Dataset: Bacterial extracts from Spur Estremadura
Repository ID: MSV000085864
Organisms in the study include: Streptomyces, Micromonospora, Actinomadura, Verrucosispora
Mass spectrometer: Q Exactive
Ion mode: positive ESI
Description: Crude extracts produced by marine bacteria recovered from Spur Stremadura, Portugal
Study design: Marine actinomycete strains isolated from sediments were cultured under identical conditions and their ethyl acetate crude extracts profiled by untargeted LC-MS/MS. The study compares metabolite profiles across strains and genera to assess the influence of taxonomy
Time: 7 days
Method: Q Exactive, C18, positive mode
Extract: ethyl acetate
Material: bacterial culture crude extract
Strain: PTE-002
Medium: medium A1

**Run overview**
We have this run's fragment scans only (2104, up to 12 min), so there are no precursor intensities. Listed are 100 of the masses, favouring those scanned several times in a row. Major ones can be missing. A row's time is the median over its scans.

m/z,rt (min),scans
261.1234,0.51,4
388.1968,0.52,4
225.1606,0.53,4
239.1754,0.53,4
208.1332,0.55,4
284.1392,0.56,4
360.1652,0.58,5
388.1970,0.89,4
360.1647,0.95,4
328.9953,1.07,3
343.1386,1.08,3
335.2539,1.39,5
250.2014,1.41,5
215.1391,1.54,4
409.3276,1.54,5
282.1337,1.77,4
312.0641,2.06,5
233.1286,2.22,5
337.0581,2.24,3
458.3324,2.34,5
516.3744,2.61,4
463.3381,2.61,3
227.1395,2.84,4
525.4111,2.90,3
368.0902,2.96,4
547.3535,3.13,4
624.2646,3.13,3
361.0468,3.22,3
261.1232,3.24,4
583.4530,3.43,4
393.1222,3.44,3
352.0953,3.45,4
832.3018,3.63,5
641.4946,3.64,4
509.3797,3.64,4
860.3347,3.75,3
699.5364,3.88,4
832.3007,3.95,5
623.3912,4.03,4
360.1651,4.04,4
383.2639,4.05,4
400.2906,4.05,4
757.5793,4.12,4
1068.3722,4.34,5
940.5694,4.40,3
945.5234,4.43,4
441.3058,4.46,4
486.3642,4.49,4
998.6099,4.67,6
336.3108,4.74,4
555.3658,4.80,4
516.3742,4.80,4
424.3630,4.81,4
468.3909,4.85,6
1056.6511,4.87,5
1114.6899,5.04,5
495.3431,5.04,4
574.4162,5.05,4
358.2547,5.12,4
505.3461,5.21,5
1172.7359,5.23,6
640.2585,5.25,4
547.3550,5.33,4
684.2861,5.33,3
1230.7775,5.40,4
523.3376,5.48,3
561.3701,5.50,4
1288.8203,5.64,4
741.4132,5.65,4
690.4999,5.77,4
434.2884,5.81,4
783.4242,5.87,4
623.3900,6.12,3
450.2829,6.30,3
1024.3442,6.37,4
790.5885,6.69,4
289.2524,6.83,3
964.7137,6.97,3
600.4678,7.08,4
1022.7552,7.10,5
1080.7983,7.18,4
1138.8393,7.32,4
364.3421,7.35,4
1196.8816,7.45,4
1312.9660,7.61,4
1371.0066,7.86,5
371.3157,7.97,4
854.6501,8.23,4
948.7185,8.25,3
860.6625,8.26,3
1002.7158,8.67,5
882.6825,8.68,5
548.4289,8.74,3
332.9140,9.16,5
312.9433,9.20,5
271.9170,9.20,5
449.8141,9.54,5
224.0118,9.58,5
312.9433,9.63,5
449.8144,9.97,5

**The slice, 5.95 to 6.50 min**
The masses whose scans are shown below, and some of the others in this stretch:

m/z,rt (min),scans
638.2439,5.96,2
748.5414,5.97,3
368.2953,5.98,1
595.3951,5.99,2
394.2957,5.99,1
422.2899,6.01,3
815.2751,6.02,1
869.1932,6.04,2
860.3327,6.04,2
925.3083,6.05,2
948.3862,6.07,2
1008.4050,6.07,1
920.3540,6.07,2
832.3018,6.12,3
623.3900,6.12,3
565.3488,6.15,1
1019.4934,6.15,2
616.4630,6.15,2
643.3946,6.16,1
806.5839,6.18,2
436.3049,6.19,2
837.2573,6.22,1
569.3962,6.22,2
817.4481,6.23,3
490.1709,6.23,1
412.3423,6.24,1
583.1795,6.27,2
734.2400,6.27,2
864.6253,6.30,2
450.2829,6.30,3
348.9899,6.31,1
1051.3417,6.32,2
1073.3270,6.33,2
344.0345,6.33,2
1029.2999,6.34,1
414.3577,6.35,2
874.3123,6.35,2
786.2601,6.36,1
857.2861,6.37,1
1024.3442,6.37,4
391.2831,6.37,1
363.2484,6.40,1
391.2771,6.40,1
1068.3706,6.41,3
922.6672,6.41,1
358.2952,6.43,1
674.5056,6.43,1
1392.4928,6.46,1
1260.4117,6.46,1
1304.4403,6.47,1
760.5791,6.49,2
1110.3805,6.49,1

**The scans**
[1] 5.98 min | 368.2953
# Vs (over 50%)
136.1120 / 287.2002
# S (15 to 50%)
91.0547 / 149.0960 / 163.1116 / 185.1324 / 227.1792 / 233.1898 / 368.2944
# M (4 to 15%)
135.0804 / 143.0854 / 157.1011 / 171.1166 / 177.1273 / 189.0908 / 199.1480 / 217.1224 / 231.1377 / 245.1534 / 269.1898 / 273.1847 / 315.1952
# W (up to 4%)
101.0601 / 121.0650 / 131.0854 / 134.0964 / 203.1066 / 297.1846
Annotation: Best ion formula, uncertain: C25H38NO+. Estimated probability 0.58.
Structure candidates for C25H38NO [M]+, most likely first: CC(C)(C1OC2CCCCC2C2=C1CCCC2)[N+](C)(C)Cc1ccccc1: 0.31; other: 0.69
Peak formulas, by exact mass: 368.2944 = C25H38NO+ precursor; 269.1898 = C19H25O+; 233.1898 = C16H25O+; 227.1792 = C17H23+; 199.1480 = C15H19+; 185.1324 = C14H17+; 177.1273 = C12H17O+; 171.1166 = C13H15+; 163.1116 = C11H15O+; 157.1011 = C12H13+; 149.0960 = C10H13O+; 143.0854 = C11H11+; 136.1120 = C9H14N+; 135.0804 = C9H11O+; 91.0547 = C7H7+

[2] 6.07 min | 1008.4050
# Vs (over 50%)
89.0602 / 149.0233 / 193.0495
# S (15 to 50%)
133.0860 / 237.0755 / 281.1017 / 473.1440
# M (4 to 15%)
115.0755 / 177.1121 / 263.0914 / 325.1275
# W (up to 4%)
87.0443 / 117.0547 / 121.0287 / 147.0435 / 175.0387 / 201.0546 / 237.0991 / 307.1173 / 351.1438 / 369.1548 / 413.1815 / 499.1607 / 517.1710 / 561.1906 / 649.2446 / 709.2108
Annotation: Low-mass fragments fit 133.0860 C6H13O3+, 115.0755 C6H11O2+, 89.0602 C4H9O2+.

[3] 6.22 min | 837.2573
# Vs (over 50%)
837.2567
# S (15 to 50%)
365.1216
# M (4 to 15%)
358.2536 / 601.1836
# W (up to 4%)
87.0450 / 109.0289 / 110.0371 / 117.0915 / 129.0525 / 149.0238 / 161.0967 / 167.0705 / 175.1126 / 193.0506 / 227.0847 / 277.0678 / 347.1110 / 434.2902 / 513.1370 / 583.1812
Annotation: C40H46NaO18+; most likely C40H46O18 as [M+Na]+. No structure assigned. This ion alone may not settle the call. Estimated probability 0.78.
Peak formulas, by exact mass: 837.2567 = C40H46NaO18+ precursor; 601.1836 = C37H29O8+; 277.0678 = C12H14NaO6+; 227.0847 = C18H11+; 193.0506 = C10H9O4+; 175.1126 = C12H15O+; 167.0705 = C9H11O3+; 161.0967 = C11H13O+; 149.0238 = C8H5O3+; 129.0525 = C4H10NaO3+; 117.0915 = C6H13O2+; 109.0289 = C6H5O2+; 87.0450 = C4H7O2+

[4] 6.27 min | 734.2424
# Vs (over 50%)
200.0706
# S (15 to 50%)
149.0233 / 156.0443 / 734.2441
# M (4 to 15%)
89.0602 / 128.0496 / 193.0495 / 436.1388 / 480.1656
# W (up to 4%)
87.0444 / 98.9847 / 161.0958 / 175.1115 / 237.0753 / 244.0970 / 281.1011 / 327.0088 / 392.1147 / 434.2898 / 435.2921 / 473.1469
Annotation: Low-mass fragments fit 128.0496 C9H6N+, 89.0602 C4H9O2+.

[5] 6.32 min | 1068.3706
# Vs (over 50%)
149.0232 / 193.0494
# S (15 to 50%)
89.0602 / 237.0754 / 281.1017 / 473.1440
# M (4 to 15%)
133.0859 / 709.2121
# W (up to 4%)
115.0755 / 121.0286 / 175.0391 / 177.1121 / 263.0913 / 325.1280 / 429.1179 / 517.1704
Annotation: C52H62NO23+; most likely C52H58O23 as [M+NH4]+. No structure assigned. Estimated probability 0.74.
Structure candidates for C52H58O23 [M+NH4]+, most likely first: Cochphthester G, O=C(OCCOCCO)c1ccccc1C(=O)OCCOCCOC(=O)c1ccccc1C(=O)OCCOCCOC(=O)c1ccccc1C(=O)OCCOCCOC(=O)c1ccccc1C(=O)OCCOCCO: 0.14; O=C(OCCO)c1ccccc1C(=O)OCCOCCOC(=O)c1ccccc1C(=O)OCCOCCOC(=O)c1ccccc1C(=O)OCCOCCOC(=O)c1ccccc1C(=O)OCCOCCOCCO (in silico): 0.04; other: 0.82
Peak formulas, by exact mass: 709.2121 = C36H37O15+; 473.1440 = C24H25O10+; 281.1017 = C14H17O6+; 237.0754 = C12H13O5+; 193.0494 = C10H9O4+; 149.0232 = C8H5O3+; 133.0859 = C6H13O3+; 89.0602 = C4H9O2+

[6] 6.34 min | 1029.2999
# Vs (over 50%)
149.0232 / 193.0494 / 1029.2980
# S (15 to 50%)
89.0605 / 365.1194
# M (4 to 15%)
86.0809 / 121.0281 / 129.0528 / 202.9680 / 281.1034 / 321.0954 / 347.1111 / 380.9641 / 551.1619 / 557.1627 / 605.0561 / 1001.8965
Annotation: Best ion formula, uncertain: C50H54NaO22+. This ion alone may not settle the call. Estimated probability 0.71.
Peak formulas, by exact mass: 1029.2980 = C50H54NaO22+ precursor; 365.1194 = C16H22NaO8+; 281.1034 = C14H17O6+; 193.0494 = C10H9O4+; 149.0232 = C8H5O3+; 129.0528 = C4H10NaO3+; 121.0281 = C7H5O2+; 89.0605 = C4H9O2+

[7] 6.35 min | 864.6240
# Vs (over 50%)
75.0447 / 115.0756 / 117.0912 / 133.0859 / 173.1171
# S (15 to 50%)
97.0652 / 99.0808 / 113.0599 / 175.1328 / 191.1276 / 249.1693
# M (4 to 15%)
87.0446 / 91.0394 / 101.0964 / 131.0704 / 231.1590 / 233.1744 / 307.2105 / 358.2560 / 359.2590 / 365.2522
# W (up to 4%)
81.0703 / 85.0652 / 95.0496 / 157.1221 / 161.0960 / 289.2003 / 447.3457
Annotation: C42H90NO16+; most likely C42H86O16 as [M+NH4]+. No structure assigned. Estimated probability 0.74.
Peak formulas, by exact mass: 365.2522 = C18H37O7+; 359.2590 = C23H35O3+; 307.2105 = C15H31O6+; 249.1693 = C12H25O5+; 233.1744 = C12H25O4+; 231.1590 = C12H23O4+; 191.1276 = C9H19O4+; 175.1328 = C9H19O3+; 173.1171 = C9H17O3+; 133.0859 = C6H13O3+; 131.0704 = C6H11O3+; 117.0912 = C6H13O2+; 115.0756 = C6H11O2+; 113.0599 = C6H9O2+; 101.0964 = C6H13O+; 99.0808 = C6H11O+; 97.0652 = C6H9O+; 91.0394 = C3H7O3+; 87.0446 = C4H7O2+; 75.0447 = C3H7O2+

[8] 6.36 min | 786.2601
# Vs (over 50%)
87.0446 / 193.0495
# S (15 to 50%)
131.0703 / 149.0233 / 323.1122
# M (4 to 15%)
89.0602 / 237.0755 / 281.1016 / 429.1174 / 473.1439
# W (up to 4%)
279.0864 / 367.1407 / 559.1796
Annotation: Best ion formula, uncertain: C38H44NO17+. Estimated probability 0.60.
Structure candidates for C38H40O17 [M+NH4]+, most likely first: CC(=O)OCCOCCOC(=O)c1ccccc1C(=O)OCCOCCOC(=O)c1ccccc1C(=O)OCCOCCOC(=O)c1ccccc1C(=O)O (in silico): 0.16; other: 0.84
Peak formulas, by exact mass: 473.1439 = C24H25O10+; 429.1174 = C22H21O9+; 323.1122 = C16H19O7+; 281.1016 = C14H17O6+; 237.0755 = C12H13O5+; 193.0495 = C10H9O4+; 149.0233 = C8H5O3+; 131.0703 = C6H11O3+; 89.0602 = C4H9O2+; 87.0446 = C4H7O2+

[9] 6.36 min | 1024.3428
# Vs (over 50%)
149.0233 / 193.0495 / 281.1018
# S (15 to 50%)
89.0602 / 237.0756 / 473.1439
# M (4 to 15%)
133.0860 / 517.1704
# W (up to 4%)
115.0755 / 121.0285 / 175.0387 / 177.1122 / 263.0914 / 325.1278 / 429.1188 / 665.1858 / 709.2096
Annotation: C50H58NO22+; most likely C50H54O22 as [M+NH4]+. No structure assigned. Estimated probability 0.72.
Structure candidates for C50H54O22 [M+NH4]+, most likely first: O=C(OCCO)c1ccccc1C(=O)OCCOCCOC(=O)c1ccccc1C(=O)OCCOCCOC(=O)c1ccccc1C(=O)OCCOCCOC(=O)c1ccccc1C(=O)OCCOCCO (in silico): 0.06; O=C(O)c1ccccc1C(=O)OCCOCCOC(=O)c1ccccc1C(=O)OCCOCCOC(=O)c1ccccc1C(=O)OCCOCCOC(=O)c1ccccc1C(=O)OCCOCCOCCO (in silico): 0.06; other: 0.88
Peak formulas, by exact mass: 517.1704 = C26H29O11+; 473.1439 = C24H25O10+; 281.1018 = C14H17O6+; 237.0756 = C12H13O5+; 193.0495 = C10H9O4+; 149.0233 = C8H5O3+; 133.0860 = C6H13O3+; 89.0602 = C4H9O2+

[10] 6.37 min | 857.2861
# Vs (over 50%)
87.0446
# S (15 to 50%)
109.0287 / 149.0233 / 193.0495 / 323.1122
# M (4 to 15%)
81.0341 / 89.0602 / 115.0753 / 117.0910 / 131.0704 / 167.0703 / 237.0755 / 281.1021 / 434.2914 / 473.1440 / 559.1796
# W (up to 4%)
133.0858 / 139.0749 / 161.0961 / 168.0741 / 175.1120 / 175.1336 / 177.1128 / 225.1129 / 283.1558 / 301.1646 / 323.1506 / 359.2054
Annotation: Best ion formula, uncertain: C42H49O19+. This ion alone may not settle the call. Estimated probability 0.78.
Peak formulas, by exact mass: 559.1796 = C28H31O12+; 473.1440 = C24H25O10+; 323.1122 = C16H19O7+; 281.1021 = C14H17O6+; 237.0755 = C12H13O5+; 193.0495 = C10H9O4+; 167.0703 = C9H11O3+; 149.0233 = C8H5O3+; 131.0704 = C6H11O3+; 117.0910 = C6H13O2+; 115.0753 = C6H11O2+; 109.0287 = C6H5O2+; 89.0602 = C4H9O2+; 87.0446 = C4H7O2+; 81.0341 = C5H5O+

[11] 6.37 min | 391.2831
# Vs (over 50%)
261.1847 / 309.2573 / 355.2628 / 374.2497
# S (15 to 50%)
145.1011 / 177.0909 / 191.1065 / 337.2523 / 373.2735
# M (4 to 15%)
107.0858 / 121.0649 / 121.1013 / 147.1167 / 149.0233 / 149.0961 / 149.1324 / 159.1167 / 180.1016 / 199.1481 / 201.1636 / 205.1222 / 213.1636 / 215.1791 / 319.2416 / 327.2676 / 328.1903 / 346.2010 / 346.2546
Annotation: The ion is C24H39O4+. Estimated probability 0.95. Class: Steroids and steroid derivatives. A better scan would help confirm this.
Peak formulas, by exact mass: 373.2735 = C24H37O3+; 355.2628 = C24H35O2+; 337.2523 = C24H33O+; 327.2676 = C23H35O+; 319.2416 = C24H31+; 309.2573 = C23H33+; 261.1847 = C17H25O2+; 215.1791 = C16H23+; 213.1636 = C16H21+; 205.1222 = C13H17O2+; 201.1636 = C15H21+; 199.1481 = C15H19+; 191.1065 = C12H15O2+; 177.0909 = C11H13O2+; 159.1167 = C12H15+; 149.1324 = C11H17+; 149.0961 = C10H13O+; 149.0233 = C8H5O3+; 147.1167 = C11H15+; 145.1011 = C11H13+; 121.1013 = C9H13+; 121.0649 = C8H9O+; 107.0858 = C8H11+

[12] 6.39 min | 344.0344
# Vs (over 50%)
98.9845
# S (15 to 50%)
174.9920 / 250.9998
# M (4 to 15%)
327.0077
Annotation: C9H22Cl3NO4P+; most likely C9H18Cl3O4P as [M+NH4]+. No structure assigned.

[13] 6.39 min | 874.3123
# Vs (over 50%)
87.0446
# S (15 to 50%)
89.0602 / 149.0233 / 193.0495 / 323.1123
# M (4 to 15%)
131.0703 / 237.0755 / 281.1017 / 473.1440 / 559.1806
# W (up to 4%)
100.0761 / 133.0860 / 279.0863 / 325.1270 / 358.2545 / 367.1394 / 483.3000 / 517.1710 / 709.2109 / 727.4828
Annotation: C42H52NO19+; most likely C42H48O19 as [M+NH4]+. No structure assigned. Estimated probability 0.80.
Structure candidates for C42H48O19 [M+NH4]+, most likely first: CC(=O)OCCOCCOC(=O)c1ccccc1C(=O)OCCOCCOC(=O)c1ccccc1C(=O)OCCOCCOC(=O)c1ccccc1C(=O)OCCOCCO (in silico): 0.15; CC(=O)OCCOCCOCCOC(=O)c1ccccc1C(=O)OCCOCCOC(=O)c1ccccc1C(=O)OCCOCCOC(=O)c1ccccc1C(=O)OCCO (in silico): 0.03; other: 0.82
Peak formulas, by exact mass: 559.1806 = C28H31O12+; 473.1440 = C24H25O10+; 323.1123 = C16H19O7+; 281.1017 = C14H17O6+; 237.0755 = C12H13O5+; 193.0495 = C10H9O4+; 149.0233 = C8H5O3+; 131.0703 = C6H11O3+; 89.0602 = C4H9O2+; 87.0446 = C4H7O2+

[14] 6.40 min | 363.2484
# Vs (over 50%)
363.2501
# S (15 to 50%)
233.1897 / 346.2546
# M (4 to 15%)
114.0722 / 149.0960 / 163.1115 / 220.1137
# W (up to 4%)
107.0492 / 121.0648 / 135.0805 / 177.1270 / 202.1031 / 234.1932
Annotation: Best ion formula, uncertain: C20H36NaO4+. This ion alone may not settle the call. Estimated probability 0.57.
Peak formulas, by exact mass: 363.2501 = C20H36NaO4+ precursor; 233.1897 = C16H25O+; 177.1270 = C12H17O+; 163.1115 = C11H15O+; 149.0960 = C10H13O+

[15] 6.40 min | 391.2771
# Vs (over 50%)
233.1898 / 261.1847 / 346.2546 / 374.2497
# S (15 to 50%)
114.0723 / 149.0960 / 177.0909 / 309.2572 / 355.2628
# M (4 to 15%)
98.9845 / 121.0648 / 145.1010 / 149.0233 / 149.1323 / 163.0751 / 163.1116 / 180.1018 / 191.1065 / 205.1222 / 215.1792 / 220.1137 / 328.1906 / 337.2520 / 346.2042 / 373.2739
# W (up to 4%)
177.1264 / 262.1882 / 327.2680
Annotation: Precursor loses NH3 to 374.2497, CH3NO to 346.2546. Low-mass fragments fit 145.1010 C11H13+, 121.0648 C8H9O+.

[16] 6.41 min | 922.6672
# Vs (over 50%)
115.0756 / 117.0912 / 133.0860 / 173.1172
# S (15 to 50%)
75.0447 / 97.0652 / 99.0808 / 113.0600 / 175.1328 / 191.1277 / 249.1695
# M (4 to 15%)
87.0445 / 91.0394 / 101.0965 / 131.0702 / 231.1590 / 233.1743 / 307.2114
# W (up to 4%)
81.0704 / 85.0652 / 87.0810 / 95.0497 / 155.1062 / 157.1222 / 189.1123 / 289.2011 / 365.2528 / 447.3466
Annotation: Best ion formula, uncertain: C45H96NO17+. Estimated probability 0.58.
Peak formulas, by exact mass: 307.2114 = C15H31O6+; 249.1695 = C12H25O5+; 233.1743 = C12H25O4+; 231.1590 = C12H23O4+; 191.1277 = C9H19O4+; 175.1328 = C9H19O3+; 173.1172 = C9H17O3+; 133.0860 = C6H13O3+; 131.0702 = C6H11O3+; 117.0912 = C6H13O2+; 115.0756 = C6H11O2+; 113.0600 = C6H9O2+; 101.0965 = C6H13O+; 99.0808 = C6H11O+; 97.0652 = C6H9O+; 91.0394 = C3H7O3+; 87.0445 = C4H7O2+; 75.0447 = C3H7O2+

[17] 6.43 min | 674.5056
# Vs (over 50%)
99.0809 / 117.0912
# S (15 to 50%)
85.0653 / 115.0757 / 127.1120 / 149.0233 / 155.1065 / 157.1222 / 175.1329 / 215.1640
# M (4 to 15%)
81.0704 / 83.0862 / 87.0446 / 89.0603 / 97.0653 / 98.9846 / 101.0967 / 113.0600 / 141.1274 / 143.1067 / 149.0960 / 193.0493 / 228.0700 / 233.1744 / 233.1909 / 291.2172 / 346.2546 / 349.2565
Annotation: [M+NH4]+ of C33H68O12; best candidate, uncertain: PPG (11), CC(O)COC(C)COC(C)COC(C)COC(C)COC(C)COC(C)COC(C)COC(C)COC(C)COC(C)CO. A better scan would help confirm this. Estimated probability 0.52.
Structure candidates for C33H68O12 [M+NH4]+, most likely first: PPG (11), CC(O)COC(C)COC(C)COC(C)COC(C)COC(C)COC(C)COC(C)COC(C)COC(C)COC(C)CO: 0.52; other: 0.48
Peak formulas, by exact mass: 346.2546 = C25H32N+; 291.2172 = C15H31O5+; 233.1909 = C16H25O+; 233.1744 = C12H25O4+; 215.1640 = C12H23O3+; 193.0493 = C10H9O4+; 175.1329 = C9H19O3+; 157.1222 = C9H17O2+; 155.1065 = C9H15O2+; 149.0960 = C10H13O+; 149.0233 = C8H5O3+; 143.1067 = C8H15O2+; 141.1274 = C9H17O+; 127.1120 = C8H15O+; 117.0912 = C6H13O2+; 115.0757 = C6H11O2+; 113.0600 = C6H9O2+; 101.0967 = C6H13O+; 99.0809 = C6H11O+; 97.0653 = C6H9O+; 89.0603 = C4H9O2+; 87.0446 = C4H7O2+; 85.0653 = C5H9O+; 83.0862 = C6H11+; 81.0704 = C6H9+

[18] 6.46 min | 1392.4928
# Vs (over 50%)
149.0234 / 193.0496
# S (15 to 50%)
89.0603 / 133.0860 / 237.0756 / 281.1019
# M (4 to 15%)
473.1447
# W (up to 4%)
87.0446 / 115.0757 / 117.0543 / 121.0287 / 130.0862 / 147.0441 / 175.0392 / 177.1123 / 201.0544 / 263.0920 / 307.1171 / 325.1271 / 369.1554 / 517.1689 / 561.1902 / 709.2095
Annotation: Low-mass fragments fit 133.0860 C6H13O3+, 89.0603 C4H9O2+.

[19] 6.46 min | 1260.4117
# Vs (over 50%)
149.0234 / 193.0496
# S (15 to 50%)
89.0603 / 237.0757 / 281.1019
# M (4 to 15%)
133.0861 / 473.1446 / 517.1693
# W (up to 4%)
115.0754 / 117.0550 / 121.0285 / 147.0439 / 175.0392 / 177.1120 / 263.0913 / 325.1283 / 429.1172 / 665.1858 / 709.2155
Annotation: Low-mass fragments fit 133.0861 C6H13O3+, 89.0603 C4H9O2+.

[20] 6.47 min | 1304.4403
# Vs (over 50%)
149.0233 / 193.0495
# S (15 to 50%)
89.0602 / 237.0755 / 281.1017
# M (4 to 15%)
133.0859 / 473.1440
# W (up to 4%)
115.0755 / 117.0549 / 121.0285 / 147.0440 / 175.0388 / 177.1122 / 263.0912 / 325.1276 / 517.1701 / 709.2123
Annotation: Low-mass fragments fit 133.0859 C6H13O3+, 89.0602 C4H9O2+.

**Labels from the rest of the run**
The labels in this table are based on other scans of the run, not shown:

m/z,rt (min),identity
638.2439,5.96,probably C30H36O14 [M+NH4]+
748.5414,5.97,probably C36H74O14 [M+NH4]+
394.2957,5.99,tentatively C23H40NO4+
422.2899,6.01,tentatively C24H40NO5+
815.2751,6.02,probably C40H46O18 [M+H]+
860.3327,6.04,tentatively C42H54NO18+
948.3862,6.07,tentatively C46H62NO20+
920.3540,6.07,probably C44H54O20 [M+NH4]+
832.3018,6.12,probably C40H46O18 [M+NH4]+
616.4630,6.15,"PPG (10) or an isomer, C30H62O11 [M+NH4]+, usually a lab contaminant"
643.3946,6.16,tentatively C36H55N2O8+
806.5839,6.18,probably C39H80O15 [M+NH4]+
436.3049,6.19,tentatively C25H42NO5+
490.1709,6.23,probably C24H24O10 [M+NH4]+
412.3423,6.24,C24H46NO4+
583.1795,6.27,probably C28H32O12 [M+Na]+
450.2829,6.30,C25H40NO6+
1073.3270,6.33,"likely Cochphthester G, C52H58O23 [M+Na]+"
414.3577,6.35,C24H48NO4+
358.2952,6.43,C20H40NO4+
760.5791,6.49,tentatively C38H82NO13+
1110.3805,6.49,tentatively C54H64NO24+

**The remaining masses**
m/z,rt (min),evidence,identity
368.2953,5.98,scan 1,tentatively C25H38NO+
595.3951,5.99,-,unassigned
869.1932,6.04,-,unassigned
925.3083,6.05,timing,probably [M+Na]+ of the molecule that gives 920.3540 (C44H54O20)
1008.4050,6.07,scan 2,unassigned
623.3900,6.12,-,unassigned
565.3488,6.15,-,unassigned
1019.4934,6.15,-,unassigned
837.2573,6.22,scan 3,probably C40H46O18 [M+Na]+
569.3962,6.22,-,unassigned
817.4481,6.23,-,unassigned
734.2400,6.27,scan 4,unassigned
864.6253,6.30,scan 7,probably C42H86O16 [M+NH4]+
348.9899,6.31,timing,probably [M+Na]+ of the molecule that gives 344.0345 (C9H18Cl3O4P)
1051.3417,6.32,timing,probably [M+H]+ of the molecule that gives 1073.3270 (likely Cochphthester G)
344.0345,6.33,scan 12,probably C9H18Cl3O4P [M+NH4]+
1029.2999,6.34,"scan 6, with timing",probably [M+Na]+ of the molecule that gives 1024.3442 (C50H54O22)
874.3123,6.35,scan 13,probably C42H48O19 [M+NH4]+
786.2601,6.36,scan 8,tentatively C38H44NO17+
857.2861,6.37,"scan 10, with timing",probably [M+H]+ of the molecule that gives 874.3123 (C42H48O19)
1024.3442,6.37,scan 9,probably C50H54O22 [M+NH4]+
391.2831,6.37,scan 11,probably C24H39O4+
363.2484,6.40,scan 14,tentatively C20H36NaO4+
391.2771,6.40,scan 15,unassigned
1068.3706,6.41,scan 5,probably C52H58O23 [M+NH4]+
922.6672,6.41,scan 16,tentatively C45H96NO17+
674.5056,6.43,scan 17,"tentatively PPG (11), C33H68O12 [M+NH4]+, usually a lab contaminant"
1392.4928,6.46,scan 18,unassigned
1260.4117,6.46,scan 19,unassigned
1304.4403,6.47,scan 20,unassigned

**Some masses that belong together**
- At 6.07 min, 2 masses probably come from one molecule, C44H54O20: 920.3540 [M+NH4]+ and 925.3083 [M+Na]+.
- At 6.33 min, 2 masses probably come from one molecule, likely Cochphthester G (C52H58O23): 1073.3270 [M+Na]+ and 1051.3417 [M+H]+.
- At 6.33 min, 2 masses probably come from one molecule, C9H18Cl3O4P: 344.0345 [M+NH4]+ and 348.9899 [M+Na]+.
- At 6.35 min, 2 masses probably come from one molecule, C42H48O19: 874.3123 [M+NH4]+ and 857.2861 [M+H]+.
- At 6.37 min, 2 masses probably come from one molecule, C50H54O22: 1024.3442 [M+NH4]+ and 1029.2999 [M+Na]+.